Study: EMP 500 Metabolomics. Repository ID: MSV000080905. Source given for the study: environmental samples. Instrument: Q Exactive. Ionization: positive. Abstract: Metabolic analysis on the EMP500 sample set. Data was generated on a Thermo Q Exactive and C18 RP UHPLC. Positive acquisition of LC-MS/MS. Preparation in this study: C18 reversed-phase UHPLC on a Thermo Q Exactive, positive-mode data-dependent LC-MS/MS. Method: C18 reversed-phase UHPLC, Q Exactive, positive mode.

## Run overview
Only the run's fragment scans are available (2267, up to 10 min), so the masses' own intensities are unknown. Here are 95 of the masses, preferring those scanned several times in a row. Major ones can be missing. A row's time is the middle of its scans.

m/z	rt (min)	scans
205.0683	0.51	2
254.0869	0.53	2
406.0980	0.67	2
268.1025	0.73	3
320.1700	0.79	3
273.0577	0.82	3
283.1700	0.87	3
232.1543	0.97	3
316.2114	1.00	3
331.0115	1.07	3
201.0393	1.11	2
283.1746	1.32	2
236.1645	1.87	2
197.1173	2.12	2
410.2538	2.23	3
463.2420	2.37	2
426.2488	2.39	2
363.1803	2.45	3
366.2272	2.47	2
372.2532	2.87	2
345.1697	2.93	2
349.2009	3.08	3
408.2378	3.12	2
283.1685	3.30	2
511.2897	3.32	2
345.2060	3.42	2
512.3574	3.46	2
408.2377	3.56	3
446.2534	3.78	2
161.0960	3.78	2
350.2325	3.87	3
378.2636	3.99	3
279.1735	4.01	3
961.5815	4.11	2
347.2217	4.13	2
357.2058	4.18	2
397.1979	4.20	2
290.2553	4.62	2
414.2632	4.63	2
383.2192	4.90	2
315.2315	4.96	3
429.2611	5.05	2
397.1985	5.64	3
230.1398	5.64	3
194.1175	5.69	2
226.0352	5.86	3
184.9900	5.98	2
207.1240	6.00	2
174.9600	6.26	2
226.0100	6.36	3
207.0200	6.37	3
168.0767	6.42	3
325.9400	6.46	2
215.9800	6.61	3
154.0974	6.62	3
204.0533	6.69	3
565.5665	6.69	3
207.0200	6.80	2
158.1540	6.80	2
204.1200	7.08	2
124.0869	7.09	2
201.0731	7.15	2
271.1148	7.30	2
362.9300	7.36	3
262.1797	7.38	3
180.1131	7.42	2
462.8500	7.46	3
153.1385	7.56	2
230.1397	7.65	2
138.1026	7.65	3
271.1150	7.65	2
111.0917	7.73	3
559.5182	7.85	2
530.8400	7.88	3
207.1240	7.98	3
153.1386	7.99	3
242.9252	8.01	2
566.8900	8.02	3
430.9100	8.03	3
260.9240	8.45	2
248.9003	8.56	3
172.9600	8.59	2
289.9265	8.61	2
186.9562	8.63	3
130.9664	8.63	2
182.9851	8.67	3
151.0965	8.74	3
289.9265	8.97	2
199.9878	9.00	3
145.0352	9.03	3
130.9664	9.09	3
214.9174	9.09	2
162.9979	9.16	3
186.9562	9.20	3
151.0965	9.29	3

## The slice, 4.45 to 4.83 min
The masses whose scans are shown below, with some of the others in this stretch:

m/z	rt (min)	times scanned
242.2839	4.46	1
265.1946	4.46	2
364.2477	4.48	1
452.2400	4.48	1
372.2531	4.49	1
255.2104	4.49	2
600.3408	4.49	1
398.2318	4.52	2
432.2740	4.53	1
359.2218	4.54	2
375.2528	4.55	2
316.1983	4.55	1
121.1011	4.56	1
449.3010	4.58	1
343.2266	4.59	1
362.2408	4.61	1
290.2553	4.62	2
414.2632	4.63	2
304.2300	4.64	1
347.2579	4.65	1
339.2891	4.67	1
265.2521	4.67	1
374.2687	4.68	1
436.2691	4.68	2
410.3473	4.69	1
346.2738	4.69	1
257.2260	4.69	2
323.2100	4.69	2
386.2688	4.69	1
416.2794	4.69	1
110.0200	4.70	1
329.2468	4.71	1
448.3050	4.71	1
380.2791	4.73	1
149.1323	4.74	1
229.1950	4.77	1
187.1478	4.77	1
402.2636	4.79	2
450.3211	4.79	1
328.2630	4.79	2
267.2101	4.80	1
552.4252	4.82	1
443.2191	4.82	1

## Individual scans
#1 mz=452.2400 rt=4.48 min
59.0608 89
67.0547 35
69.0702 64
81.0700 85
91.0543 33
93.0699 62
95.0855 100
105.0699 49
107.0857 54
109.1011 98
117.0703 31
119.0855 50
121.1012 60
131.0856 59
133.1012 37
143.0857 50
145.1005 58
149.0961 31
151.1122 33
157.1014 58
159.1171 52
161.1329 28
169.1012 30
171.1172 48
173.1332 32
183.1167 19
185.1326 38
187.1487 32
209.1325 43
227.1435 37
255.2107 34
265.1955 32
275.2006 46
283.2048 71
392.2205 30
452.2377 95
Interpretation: Mass differences fit C2H4O2 to 392.2205. Fragments with one fitting formula: 173.1332 C13H17+, 171.1172 C13H15+, 169.1012 C13H13+, 161.1329 C12H17+, 159.1171 C12H15+, 157.1014 C12H13+, 151.1122 C10H15O+, 145.1005 C11H13+, 143.0857 C11H11+, 133.1012 C10H13+, 131.0856 C10H11+, 121.1012 C9H13+, 119.0855 C9H11+, 117.0703 C9H9+, 109.1011 C8H13+, 107.0857 C8H11+, 105.0699 C8H9+, 95.0855 C7H11+, 93.0699 C7H9+, 91.0543 C7H7+, 81.0700 C6H9+, 69.0702 C5H9+, 67.0547 C5H7+, 59.0608 C2H7N2+. Possible markers: 91.0543 (benzyl or tropylium). Formula: undetermined. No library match.

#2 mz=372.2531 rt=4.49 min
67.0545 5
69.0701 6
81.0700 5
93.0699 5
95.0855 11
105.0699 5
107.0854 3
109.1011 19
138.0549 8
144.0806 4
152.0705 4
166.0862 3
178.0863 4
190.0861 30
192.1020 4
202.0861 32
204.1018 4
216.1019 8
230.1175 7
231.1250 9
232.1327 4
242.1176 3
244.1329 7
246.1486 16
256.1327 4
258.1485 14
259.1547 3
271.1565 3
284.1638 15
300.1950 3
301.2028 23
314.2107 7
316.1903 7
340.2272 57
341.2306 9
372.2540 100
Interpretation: C23H34NO3+; most likely C23H33NO3 as [M+H]+. No structure assigned. (p = 0.93).
Assigned peaks: 372.2540 = C23H34NO3+ (precursor); 340.2272 = C22H30NO2+ loss of CH4O; 316.1903 = C19H26NO3+ loss of C4H8; 314.2107 = C20H28NO2+ loss of C3H6O; 301.2028 = C19H27NO2+•; 300.1950 = C19H26NO2+ loss of C4H8O; 284.1638 = C18H22NO2+ loss of C5H12O; 258.1485 = C16H20NO2+; 256.1327 = C16H18NO2+; 246.1486 = C15H20NO2+; 244.1329 = C15H18NO2+; 242.1176 = C15H16NO2+; 232.1327 = C14H18NO2+; 231.1250 = C14H17NO2+•; 230.1175 = C14H16NO2+; 216.1019 = C13H14NO2+; 204.1018 = C12H14NO2+; 202.0861 = C12H12NO2+; 192.1020 = C11H14NO2+; 190.0861 = C11H12NO2+; 178.0863 = C10H12NO2+; 166.0862 = C9H12NO2+; 152.0705 = C8H10NO2+; 144.0806 = C10H10N+; 138.0549 = C7H8NO2+; 109.1011 = C8H13+; 107.0854 = C8H11+; 105.0699 = C8H9+; 95.0855 = C7H11+; 93.0699 = C7H9+; 81.0700 = C6H9+; 69.0701 = C5H9+; 67.0545 = C5H7+

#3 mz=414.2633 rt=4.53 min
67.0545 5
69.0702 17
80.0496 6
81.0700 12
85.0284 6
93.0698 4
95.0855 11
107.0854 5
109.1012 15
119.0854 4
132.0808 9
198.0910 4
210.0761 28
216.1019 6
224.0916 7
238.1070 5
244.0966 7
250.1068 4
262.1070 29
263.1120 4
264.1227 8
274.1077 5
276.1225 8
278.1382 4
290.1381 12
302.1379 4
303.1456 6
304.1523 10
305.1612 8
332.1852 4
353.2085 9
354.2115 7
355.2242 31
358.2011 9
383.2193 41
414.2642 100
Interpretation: Mass differences fit C4H8 to 358.2011. Fragments with one fitting formula: 132.0808 C9H10N+, 119.0854 C9H11+, 109.1012 C8H13+, 107.0854 C8H11+, 95.0855 C7H11+, 93.0698 C7H9+, 85.0284 C4H5O2+, 81.0700 C6H9+, 80.0496 C5H6N+, 69.0702 C5H9+, 67.0545 C5H7+. Formula: undetermined. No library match.

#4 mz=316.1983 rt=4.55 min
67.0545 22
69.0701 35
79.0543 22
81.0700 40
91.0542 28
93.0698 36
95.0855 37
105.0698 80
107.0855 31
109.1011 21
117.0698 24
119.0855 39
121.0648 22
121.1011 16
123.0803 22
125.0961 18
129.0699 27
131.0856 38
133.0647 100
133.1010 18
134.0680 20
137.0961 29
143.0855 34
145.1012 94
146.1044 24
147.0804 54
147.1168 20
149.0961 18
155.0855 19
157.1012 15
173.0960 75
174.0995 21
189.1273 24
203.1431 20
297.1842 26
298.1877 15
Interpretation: Mass differences fit H2O to 298.1877. Fragments with one fitting formula: 147.1168 C11H15+, 145.1012 C11H13+, 133.1010 C10H13+, 131.0856 C10H11+, 121.1011 C9H13+, 119.0855 C9H11+, 117.0698 C9H9+, 109.1011 C8H13+, 107.0855 C8H11+, 105.0698 C8H9+, 95.0855 C7H11+, 93.0698 C7H9+, 91.0542 C7H7+, 81.0700 C6H9+, 79.0543 C6H7+, 69.0701 C5H9+, 67.0545 C5H7+. Possible markers: 91.0542 (benzyl or tropylium). Formula: undetermined. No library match.

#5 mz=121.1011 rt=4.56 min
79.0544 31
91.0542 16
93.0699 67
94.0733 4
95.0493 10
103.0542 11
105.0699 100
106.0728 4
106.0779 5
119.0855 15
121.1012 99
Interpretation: Composition C9H13+; not identified further. (p = 1.00). Class: Benzene and substituted derivatives.
Assigned peaks: 121.1012 = C9H13+ (precursor); 105.0699 = C8H9+ loss of CH4; 93.0699 = C7H9+ loss of C2H4; 91.0542 = C7H7+ loss of C2H6; 79.0544 = C6H7+ loss of C3H6

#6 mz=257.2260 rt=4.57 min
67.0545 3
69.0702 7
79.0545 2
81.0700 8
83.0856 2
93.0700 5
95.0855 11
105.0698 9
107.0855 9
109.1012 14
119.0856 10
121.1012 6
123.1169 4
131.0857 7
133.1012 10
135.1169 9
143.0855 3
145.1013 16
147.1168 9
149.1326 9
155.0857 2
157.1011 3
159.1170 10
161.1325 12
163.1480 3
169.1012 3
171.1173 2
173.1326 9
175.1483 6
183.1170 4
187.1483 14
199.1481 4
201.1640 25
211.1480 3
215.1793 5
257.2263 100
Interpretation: Composition C19H29+; not identified further. (p = 1.00).
Assigned peaks: 257.2263 = C19H29+ (precursor); 215.1793 = C16H23+ loss of C3H6; 201.1640 = C15H21+ loss of C4H8; 199.1481 = C15H19+ loss of C4H10; 187.1483 = C14H19+ loss of C5H10; 175.1483 = C13H19+ loss of C6H10; 173.1326 = C13H17+ loss of C6H12; 171.1173 = C13H15+ loss of C6H14; 163.1480 = C12H19+ loss of C7H10; 161.1325 = C12H17+ loss of C7H12; 159.1170 = C12H15+ loss of C7H14; 157.1011 = C12H13+; 149.1326 = C11H17+; 147.1168 = C11H15+; 145.1013 = C11H13+; 143.0855 = C11H11+; 135.1169 = C10H15+; 133.1012 = C10H13+; 131.0857 = C10H11+; 123.1169 = C9H15+; 121.1012 = C9H13+; 119.0856 = C9H11+; 109.1012 = C8H13+; 107.0855 = C8H11+; 105.0698 = C8H9+; 95.0855 = C7H11+; 93.0700 = C7H9+; 83.0856 = C6H11+; 81.0700 = C6H9+; 79.0545 = C6H7+; 69.0702 = C5H9+; 67.0545 = C5H7+

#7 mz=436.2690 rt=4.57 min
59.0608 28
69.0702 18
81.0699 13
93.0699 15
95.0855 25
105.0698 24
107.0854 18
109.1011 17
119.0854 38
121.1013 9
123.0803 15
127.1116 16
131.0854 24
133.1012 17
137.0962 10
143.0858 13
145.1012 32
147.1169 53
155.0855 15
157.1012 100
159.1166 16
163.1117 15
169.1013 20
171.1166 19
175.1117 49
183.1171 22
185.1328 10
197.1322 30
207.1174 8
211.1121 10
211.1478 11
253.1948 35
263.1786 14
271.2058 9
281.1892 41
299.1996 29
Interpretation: C24H38NO6+; most likely C24H34O6 as [M+NH4]+. No structure assigned. (p = 1.00). Class: Prenol lipids.
Assigned peaks: 299.1996 = C20H27O2+; 271.2058 = C19H27O+; 253.1948 = C19H25+; 211.1478 = C16H19+; 211.1121 = C15H15O+; 207.1174 = C16H15+; 197.1322 = C15H17+; 185.1328 = C14H17+; 183.1171 = C14H15+; 175.1117 = C12H15O+; 171.1166 = C13H15+; 169.1013 = C13H13+; 163.1117 = C11H15O+; 159.1166 = C12H15+; 157.1012 = C12H13+; 155.0855 = C12H11+; 147.1169 = C11H15+; 145.1012 = C11H13+; 143.0858 = C11H11+; 137.0962 = C9H13O+; 133.1012 = C10H13+; 131.0854 = C10H11+; 127.1116 = C8H15O+; 123.0803 = C8H11O+; 121.1013 = C9H13+; 119.0854 = C9H11+; 109.1011 = C8H13+; 107.0854 = C8H11+; 105.0698 = C8H9+; 95.0855 = C7H11+; 93.0699 = C7H9+; 81.0699 = C6H9+; 69.0702 = C5H9+

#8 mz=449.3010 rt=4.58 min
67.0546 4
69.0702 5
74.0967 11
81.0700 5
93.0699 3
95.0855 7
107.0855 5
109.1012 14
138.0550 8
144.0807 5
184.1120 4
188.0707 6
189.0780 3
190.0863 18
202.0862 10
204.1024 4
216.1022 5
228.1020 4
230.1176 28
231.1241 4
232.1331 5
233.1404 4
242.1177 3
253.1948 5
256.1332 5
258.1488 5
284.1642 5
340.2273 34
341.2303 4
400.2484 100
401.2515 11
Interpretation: Ion formula probably C25H41N2O5+. (p = 0.59).
Assigned peaks: 400.2484 = C24H34NO4+; 340.2273 = C22H30NO2+; 258.1488 = C16H20NO2+; 253.1948 = C19H25+; 232.1331 = C14H18NO2+; 230.1176 = C14H16NO2+; 216.1022 = C13H14NO2+; 204.1024 = C12H14NO2+; 202.0862 = C12H12NO2+; 190.0863 = C11H12NO2+; 188.0707 = C11H10NO2+; 144.0807 = C10H10N+; 138.0550 = C7H8NO2+; 109.1012 = C8H13+; 107.0855 = C8H11+; 95.0855 = C7H11+; 81.0700 = C6H9+; 74.0967 = C4H12N+; 69.0702 = C5H9+; 67.0546 = C5H7+

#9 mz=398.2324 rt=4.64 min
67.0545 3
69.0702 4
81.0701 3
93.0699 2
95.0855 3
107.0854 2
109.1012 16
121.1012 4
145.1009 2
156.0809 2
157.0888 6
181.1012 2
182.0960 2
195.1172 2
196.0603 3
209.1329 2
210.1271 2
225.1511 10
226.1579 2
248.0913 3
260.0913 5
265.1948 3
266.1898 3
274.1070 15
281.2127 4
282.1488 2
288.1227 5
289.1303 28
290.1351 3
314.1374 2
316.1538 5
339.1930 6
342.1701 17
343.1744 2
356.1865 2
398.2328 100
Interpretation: Mass differences fit C4H8 to 342.1701. Candidate ion formulas, none certain: C24H32NO4+, score 0.82. If right, neutral C24H31NO4, [M+H]+. If C24H32NO4+: assigned product ions: 356.1865 C21H26NO4+, 342.1701 C20H24NO4+, 316.1538 C18H22NO4+, 314.1374 C18H20NO4+, 288.1227 C16H18NO4+, 282.1488 C18H20NO2+, 274.1070 C15H16NO4+, 266.1898 C19H24N+, 265.1948 C20H25+, 260.0913 C14H14NO4+, 248.0913 C13H14NO4+, 226.1579 C16H20N+, 210.1271 C15H16N+, 209.1329 C16H17+, 196.0603 C9H10NO4+, 195.1172 C15H15+, 182.0960 C13H12N+, 181.1012 C14H13+, 156.0809 C11H10N+, 145.1009 C11H13+, 121.1012 C9H13+, 109.1012 C8H13+, 107.0854 C8H11+, 95.0855 C7H11+, 93.0699 C7H9+, 81.0701 C6H9+, 69.0702 C5H9+, 67.0545 C5H7+. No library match.

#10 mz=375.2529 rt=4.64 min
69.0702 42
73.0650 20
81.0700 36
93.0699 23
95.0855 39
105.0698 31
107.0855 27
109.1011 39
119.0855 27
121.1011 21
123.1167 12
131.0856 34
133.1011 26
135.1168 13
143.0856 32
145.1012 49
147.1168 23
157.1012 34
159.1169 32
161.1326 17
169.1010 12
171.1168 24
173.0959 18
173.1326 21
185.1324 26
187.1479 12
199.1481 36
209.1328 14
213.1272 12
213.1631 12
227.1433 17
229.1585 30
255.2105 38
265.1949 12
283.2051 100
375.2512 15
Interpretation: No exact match. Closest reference: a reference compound, CC1=CC(=O)C(=O)C(C)CC(CO)C(C)CC2C=C(C)C2CC1 ([M+H]+ 319.2268), shifted by +56.0262 (+C3H4O). Formula C23H34O4, [M+H]+. Treat the relationship as a lead only.
Assigned peaks: 375.2512 = C23H35O4+ (precursor); 283.2051 = C20H27O+ loss of C3H8O3; 229.1585 = C16H21O+; 227.1433 = C16H19O+; 213.1631 = C16H21+; 213.1272 = C15H17O+; 199.1481 = C15H19+; 187.1479 = C14H19+; 185.1324 = C14H17+; 173.1326 = C13H17+; 173.0959 = C12H13O+; 171.1168 = C13H15+; 169.1010 = C13H13+; 161.1326 = C12H17+; 159.1169 = C12H15+; 157.1012 = C12H13+; 147.1168 = C11H15+; 145.1012 = C11H13+; 143.0856 = C11H11+; 135.1168 = C10H15+; 133.1011 = C10H13+; 131.0856 = C10H11+; 123.1167 = C9H15+; 121.1011 = C9H13+; 119.0855 = C9H11+; 109.1011 = C8H13+; 107.0855 = C8H11+; 105.0698 = C8H9+; 95.0855 = C7H11+; 93.0699 = C7H9+; 81.0700 = C6H9+; 69.0702 = C5H9+

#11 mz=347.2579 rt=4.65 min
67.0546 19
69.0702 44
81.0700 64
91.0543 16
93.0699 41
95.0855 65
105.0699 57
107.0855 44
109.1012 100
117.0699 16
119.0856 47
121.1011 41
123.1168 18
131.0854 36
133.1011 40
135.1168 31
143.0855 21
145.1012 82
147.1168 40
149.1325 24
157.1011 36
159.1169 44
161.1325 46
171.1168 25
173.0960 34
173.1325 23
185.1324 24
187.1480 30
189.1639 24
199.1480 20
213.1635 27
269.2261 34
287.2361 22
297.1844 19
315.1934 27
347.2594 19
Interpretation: Composition C22H35O3+; not identified further. (p = 0.99).
Assigned peaks: 347.2594 = C22H35O3+ (precursor); 287.2361 = C20H31O+ loss of C2H4O2; 269.2261 = C20H29+ loss of C2H6O3; 213.1635 = C16H21+; 199.1480 = C15H19+; 189.1639 = C14H21+; 187.1480 = C14H19+; 185.1324 = C14H17+; 173.1325 = C13H17+; 173.0960 = C12H13O+; 171.1168 = C13H15+; 161.1325 = C12H17+; 159.1169 = C12H15+; 157.1011 = C12H13+; 149.1325 = C11H17+; 147.1168 = C11H15+; 145.1012 = C11H13+; 143.0855 = C11H11+; 135.1168 = C10H15+; 133.1011 = C10H13+; 131.0854 = C10H11+; 123.1168 = C9H15+; 121.1011 = C9H13+; 119.0856 = C9H11+; 117.0699 = C9H9+; 109.1012 = C8H13+; 107.0855 = C8H11+; 105.0699 = C8H9+; 95.0855 = C7H11+; 93.0699 = C7H9+; 91.0543 = C7H7+; 81.0700 = C6H9+; 69.0702 = C5H9+; 67.0546 = C5H7+

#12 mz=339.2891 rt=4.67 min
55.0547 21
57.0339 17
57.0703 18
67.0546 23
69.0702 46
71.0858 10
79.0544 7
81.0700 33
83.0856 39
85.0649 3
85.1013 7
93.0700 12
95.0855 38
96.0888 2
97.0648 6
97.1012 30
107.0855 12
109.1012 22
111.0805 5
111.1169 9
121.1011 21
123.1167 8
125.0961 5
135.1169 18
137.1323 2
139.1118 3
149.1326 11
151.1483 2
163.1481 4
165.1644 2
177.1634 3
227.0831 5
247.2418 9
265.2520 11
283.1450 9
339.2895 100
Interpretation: Composition C21H39O3+; not identified further. (p = 1.00).
Assigned peaks: 339.2895 = C21H39O3+ (precursor); 265.2520 = C18H33O+ loss of C3H6O2; 247.2418 = C18H31+ loss of C3H8O3; 177.1634 = C13H21+; 165.1644 = C12H21+; 163.1481 = C12H19+; 151.1483 = C11H19+; 149.1326 = C11H17+; 139.1118 = C9H15O+; 137.1323 = C10H17+; 135.1169 = C10H15+; 125.0961 = C8H13O+; 123.1167 = C9H15+; 121.1011 = C9H13+; 111.1169 = C8H15+; 111.0805 = C7H11O+; 109.1012 = C8H13+; 107.0855 = C8H11+; 97.1012 = C7H13+; 97.0648 = C6H9O+; 95.0855 = C7H11+; 93.0700 = C7H9+; 85.1013 = C6H13+; 85.0649 = C5H9O+; 83.0856 = C6H11+; 81.0700 = C6H9+; 79.0544 = C6H7+; 71.0858 = C5H11+; 69.0702 = C5H9+; 67.0546 = C5H7+; 57.0703 = C4H9+; 57.0339 = C3H5O+; 55.0547 = C4H7+

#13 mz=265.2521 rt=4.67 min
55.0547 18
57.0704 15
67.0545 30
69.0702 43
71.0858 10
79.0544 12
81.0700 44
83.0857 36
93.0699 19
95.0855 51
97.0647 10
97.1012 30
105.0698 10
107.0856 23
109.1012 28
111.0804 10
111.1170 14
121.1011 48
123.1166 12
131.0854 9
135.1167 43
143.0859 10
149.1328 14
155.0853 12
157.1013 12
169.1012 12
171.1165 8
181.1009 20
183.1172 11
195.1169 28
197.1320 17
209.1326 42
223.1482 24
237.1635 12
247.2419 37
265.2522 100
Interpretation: Composition C18H33O+; not identified further. (p = 1.00). Class: Fatty Acyls.
Assigned peaks: 265.2522 = C18H33O+ (precursor); 247.2419 = C18H31+ loss of H2O; 149.1328 = C11H17+; 135.1167 = C10H15+; 123.1166 = C9H15+; 121.1011 = C9H13+; 111.1170 = C8H15+; 111.0804 = C7H11O+; 109.1012 = C8H13+; 107.0856 = C8H11+; 105.0698 = C8H9+; 97.1012 = C7H13+; 97.0647 = C6H9O+; 95.0855 = C7H11+; 93.0699 = C7H9+; 83.0857 = C6H11+; 81.0700 = C6H9+; 79.0544 = C6H7+; 71.0858 = C5H11+; 69.0702 = C5H9+; 67.0545 = C5H7+; 57.0704 = C4H9+; 55.0547 = C4H7+

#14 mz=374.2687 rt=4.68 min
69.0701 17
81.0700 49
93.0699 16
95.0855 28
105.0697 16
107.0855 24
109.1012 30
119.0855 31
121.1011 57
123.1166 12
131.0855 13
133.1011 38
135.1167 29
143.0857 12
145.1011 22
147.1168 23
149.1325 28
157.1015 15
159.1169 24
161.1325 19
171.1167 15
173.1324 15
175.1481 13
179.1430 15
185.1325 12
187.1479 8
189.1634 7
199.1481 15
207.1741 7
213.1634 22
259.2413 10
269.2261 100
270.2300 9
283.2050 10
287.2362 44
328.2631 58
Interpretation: C23H36NO3+; most likely C23H35NO3 as [M+H]+. No structure assigned. (p = 0.75).
Assigned peaks: 328.2631 = C22H34NO+ loss of CH2O2; 287.2362 = C20H31O+ loss of C3H5NO2; 283.2050 = C20H27O+ loss of C3H9NO2; 269.2261 = C20H29+; 259.2413 = C19H31+; 213.1634 = C16H21+; 207.1741 = C14H23O+; 199.1481 = C15H19+; 189.1634 = C14H21+; 187.1479 = C14H19+; 185.1325 = C14H17+; 179.1430 = C12H19O+; 175.1481 = C13H19+; 173.1324 = C13H17+; 171.1167 = C13H15+; 161.1325 = C12H17+; 159.1169 = C12H15+; 157.1015 = C12H13+; 149.1325 = C11H17+; 147.1168 = C11H15+; 145.1011 = C11H13+; 143.0857 = C11H11+; 135.1167 = C10H15+; 133.1011 = C10H13+; 131.0855 = C10H11+; 123.1166 = C9H15+; 121.1011 = C9H13+; 119.0855 = C9H11+; 109.1012 = C8H13+; 107.0855 = C8H11+; 105.0697 = C8H9+; 95.0855 = C7H11+; 93.0699 = C7H9+; 81.0700 = C6H9+; 69.0701 = C5H9+

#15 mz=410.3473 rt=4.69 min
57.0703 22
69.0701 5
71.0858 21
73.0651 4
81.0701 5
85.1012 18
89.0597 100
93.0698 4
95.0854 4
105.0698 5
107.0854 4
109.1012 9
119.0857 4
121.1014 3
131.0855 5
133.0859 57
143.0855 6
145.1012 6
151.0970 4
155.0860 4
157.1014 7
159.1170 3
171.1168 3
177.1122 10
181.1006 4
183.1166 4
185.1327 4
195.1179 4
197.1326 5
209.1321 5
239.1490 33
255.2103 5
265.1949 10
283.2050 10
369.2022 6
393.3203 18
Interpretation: C21H48NO6+; most likely C21H44O6 as [M+NH4]+. No structure assigned. (p = 0.94). Class: Organooxygen compounds.
Possible structures for C21H44O6 [M+NH4]+ (probability): 2-[2-[2-[2-(2-undecoxyethoxy)ethoxy]ethoxy]ethoxy]ethanol, CCCCCCCCCCCOCCOCCOCCOCCOCCO, p=22%; CCCCCCCCCC(C)OCCOCCOCCOCCOCCO, p=13%; not listed, p=65%
Assigned peaks: 393.3203 = C21H45O6+ loss of NH3; 239.1490 = C10H23O6+; 157.1014 = C12H13+; 151.0970 = C6H15O4+; 145.1012 = C11H13+; 143.0855 = C11H11+; 131.0855 = C10H11+; 119.0857 = C9H11+; 109.1012 = C8H13+; 107.0854 = C8H11+; 105.0698 = C8H9+; 95.0854 = C7H11+; 93.0698 = C7H9+; 85.1012 = C6H13+; 81.0701 = C6H9+; 71.0858 = C5H11+; 69.0701 = C5H9+; 57.0703 = C4H9+

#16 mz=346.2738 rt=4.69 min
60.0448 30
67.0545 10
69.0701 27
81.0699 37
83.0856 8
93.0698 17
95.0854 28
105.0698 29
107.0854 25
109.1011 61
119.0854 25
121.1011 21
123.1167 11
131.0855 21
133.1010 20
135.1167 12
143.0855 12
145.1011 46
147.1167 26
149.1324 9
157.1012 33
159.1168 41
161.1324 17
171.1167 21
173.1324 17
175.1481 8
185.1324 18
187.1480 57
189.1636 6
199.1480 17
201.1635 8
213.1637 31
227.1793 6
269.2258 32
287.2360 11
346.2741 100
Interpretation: C22H36NO2+; most likely C22H35NO2 as [M+H]+. No structure assigned. (p = 0.73).
Possible structures for C22H35NO2 [M+H]+ (probability): Himbacine, CC1OC(=O)C2CC3CCCCC3C(C=CC3CCCC(C)N3C)C12, p=19%; C=C(C1C2CCCCC2CC2C(=O)OC(C)C21)C1CCCC(C)N1C, p=6%; not listed, p=75%
Assigned peaks: 346.2741 = C22H36NO2+ (precursor); 287.2360 = C20H31O+ loss of C2H5NO; 269.2258 = C20H29+ loss of C2H7NO2; 227.1793 = C17H23+; 213.1637 = C16H21+; 201.1635 = C15H21+; 199.1480 = C15H19+; 189.1636 = C14H21+; 187.1480 = C14H19+; 185.1324 = C14H17+; 175.1481 = C13H19+; 173.1324 = C13H17+; 171.1167 = C13H15+; 161.1324 = C12H17+; 159.1168 = C12H15+; 157.1012 = C12H13+; 149.1324 = C11H17+; 147.1167 = C11H15+; 145.1011 = C11H13+; 143.0855 = C11H11+; 135.1167 = C10H15+; 133.1010 = C10H13+; 131.0855 = C10H11+; 123.1167 = C9H15+; 121.1011 = C9H13+; 119.0854 = C9H11+; 109.1011 = C8H13+; 107.0854 = C8H11+; 105.0698 = C8H9+; 95.0854 = C7H11+; 93.0698 = C7H9+; 83.0856 = C6H11+; 81.0699 = C6H9+; 69.0701 = C5H9+; 67.0545 = C5H7+; 60.0448 = C2H6NO+

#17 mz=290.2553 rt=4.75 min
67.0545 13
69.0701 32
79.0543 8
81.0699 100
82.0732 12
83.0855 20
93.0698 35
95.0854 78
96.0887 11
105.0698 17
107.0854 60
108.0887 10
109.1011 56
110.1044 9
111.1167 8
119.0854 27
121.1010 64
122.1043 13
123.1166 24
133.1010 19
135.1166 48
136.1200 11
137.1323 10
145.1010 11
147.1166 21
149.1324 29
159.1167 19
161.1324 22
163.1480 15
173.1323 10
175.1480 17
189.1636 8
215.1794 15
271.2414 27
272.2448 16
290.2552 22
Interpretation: C20H33O+; most likely C20H34O2 as [M+H-H2O]+. No structure assigned. The selected precursor is its M+1 isotope peak. (p = 0.74)

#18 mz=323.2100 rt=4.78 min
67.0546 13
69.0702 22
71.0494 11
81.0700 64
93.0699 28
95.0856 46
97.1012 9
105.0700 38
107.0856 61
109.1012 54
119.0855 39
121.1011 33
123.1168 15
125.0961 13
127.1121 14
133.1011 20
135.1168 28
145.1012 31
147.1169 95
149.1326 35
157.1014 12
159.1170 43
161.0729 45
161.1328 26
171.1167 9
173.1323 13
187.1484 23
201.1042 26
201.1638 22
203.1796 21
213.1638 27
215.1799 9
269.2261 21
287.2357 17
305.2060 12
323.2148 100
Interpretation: Fragments with one fitting formula: 173.1323 C13H17+, 171.1167 C13H15+, 161.1328 C12H17+, 159.1170 C12H15+, 157.1014 C12H13+, 149.1326 C11H17+, 147.1169 C11H15+, 145.1012 C11H13+, 135.1168 C10H15+, 133.1011 C10H13+, 127.1121 C8H15O+, 123.1168 C9H15+, 121.1011 C9H13+, 119.0855 C9H11+, 109.1012 C8H13+, 107.0856 C8H11+, 105.0700 C8H9+, 97.1012 C7H13+, 95.0856 C7H11+, 93.0699 C7H9+, 81.0700 C6H9+, 71.0494 C4H7O+, 69.0702 C5H9+, 67.0546 C5H7+. Formula: undetermined. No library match.

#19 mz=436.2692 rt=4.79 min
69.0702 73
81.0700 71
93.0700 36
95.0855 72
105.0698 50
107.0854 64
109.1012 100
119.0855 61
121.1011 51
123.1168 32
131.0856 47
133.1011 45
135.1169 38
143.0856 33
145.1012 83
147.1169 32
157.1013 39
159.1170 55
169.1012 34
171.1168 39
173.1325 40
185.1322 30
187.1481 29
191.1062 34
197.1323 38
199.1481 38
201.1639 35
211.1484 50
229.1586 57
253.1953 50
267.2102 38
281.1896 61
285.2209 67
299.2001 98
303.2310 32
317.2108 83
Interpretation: C24H38NO6+; most likely C24H34O6 as [M+NH4]+. No structure assigned. (p = 0.97).
Assigned peaks: 317.2108 = C20H29O3+; 303.2310 = C20H31O2+; 299.2001 = C20H27O2+; 285.2209 = C20H29O+; 267.2102 = C20H27+; 253.1953 = C19H25+; 229.1586 = C16H21O+; 211.1484 = C16H19+; 201.1639 = C15H21+; 199.1481 = C15H19+; 197.1323 = C15H17+; 191.1062 = C12H15O2+; 187.1481 = C14H19+; 185.1322 = C14H17+; 173.1325 = C13H17+; 171.1168 = C13H15+; 169.1012 = C13H13+; 159.1170 = C12H15+; 157.1013 = C12H13+; 147.1169 = C11H15+; 145.1012 = C11H13+; 143.0856 = C11H11+; 135.1169 = C10H15+; 133.1011 = C10H13+; 131.0856 = C10H11+; 123.1168 = C9H15+; 121.1011 = C9H13+; 119.0855 = C9H11+; 109.1012 = C8H13+; 107.0854 = C8H11+; 105.0698 = C8H9+; 95.0855 = C7H11+; 93.0700 = C7H9+; 81.0700 = C6H9+; 69.0702 = C5H9+

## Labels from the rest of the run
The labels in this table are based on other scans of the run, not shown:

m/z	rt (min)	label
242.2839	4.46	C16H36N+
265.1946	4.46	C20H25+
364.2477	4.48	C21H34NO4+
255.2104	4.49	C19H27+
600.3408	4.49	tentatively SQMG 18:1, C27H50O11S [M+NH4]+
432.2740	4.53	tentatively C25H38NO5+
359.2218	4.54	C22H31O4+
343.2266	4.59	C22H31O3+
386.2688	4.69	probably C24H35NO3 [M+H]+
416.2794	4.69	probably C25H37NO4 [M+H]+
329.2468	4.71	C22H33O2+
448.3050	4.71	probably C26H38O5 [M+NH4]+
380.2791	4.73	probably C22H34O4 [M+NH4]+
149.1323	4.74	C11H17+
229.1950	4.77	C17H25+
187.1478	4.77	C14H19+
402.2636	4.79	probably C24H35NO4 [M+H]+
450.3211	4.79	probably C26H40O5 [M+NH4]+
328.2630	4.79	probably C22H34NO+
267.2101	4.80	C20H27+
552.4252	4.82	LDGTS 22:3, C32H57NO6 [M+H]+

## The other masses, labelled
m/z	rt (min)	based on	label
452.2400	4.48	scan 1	not assigned
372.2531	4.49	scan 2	probably C23H33NO3 [M+H]+
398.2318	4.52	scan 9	not assigned
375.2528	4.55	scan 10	probably C23H34O4 [M+H]+
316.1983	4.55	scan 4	not assigned
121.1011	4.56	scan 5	C9H13+
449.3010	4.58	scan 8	tentatively C25H41N2O5+
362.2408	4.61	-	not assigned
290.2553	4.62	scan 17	perhaps an isotope peak of C20H33O+
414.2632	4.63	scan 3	not assigned
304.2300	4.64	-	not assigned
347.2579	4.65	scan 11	C22H35O3+
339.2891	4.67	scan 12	C21H39O3+
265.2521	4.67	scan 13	C18H33O+
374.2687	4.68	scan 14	probably C23H35NO3 [M+H]+
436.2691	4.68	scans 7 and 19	probably C24H34O6 [M+NH4]+
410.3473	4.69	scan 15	probably C21H44O6 [M+NH4]+
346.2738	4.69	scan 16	probably C22H35NO2 [M+H]+
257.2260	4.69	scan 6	C19H29+
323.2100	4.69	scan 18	not assigned
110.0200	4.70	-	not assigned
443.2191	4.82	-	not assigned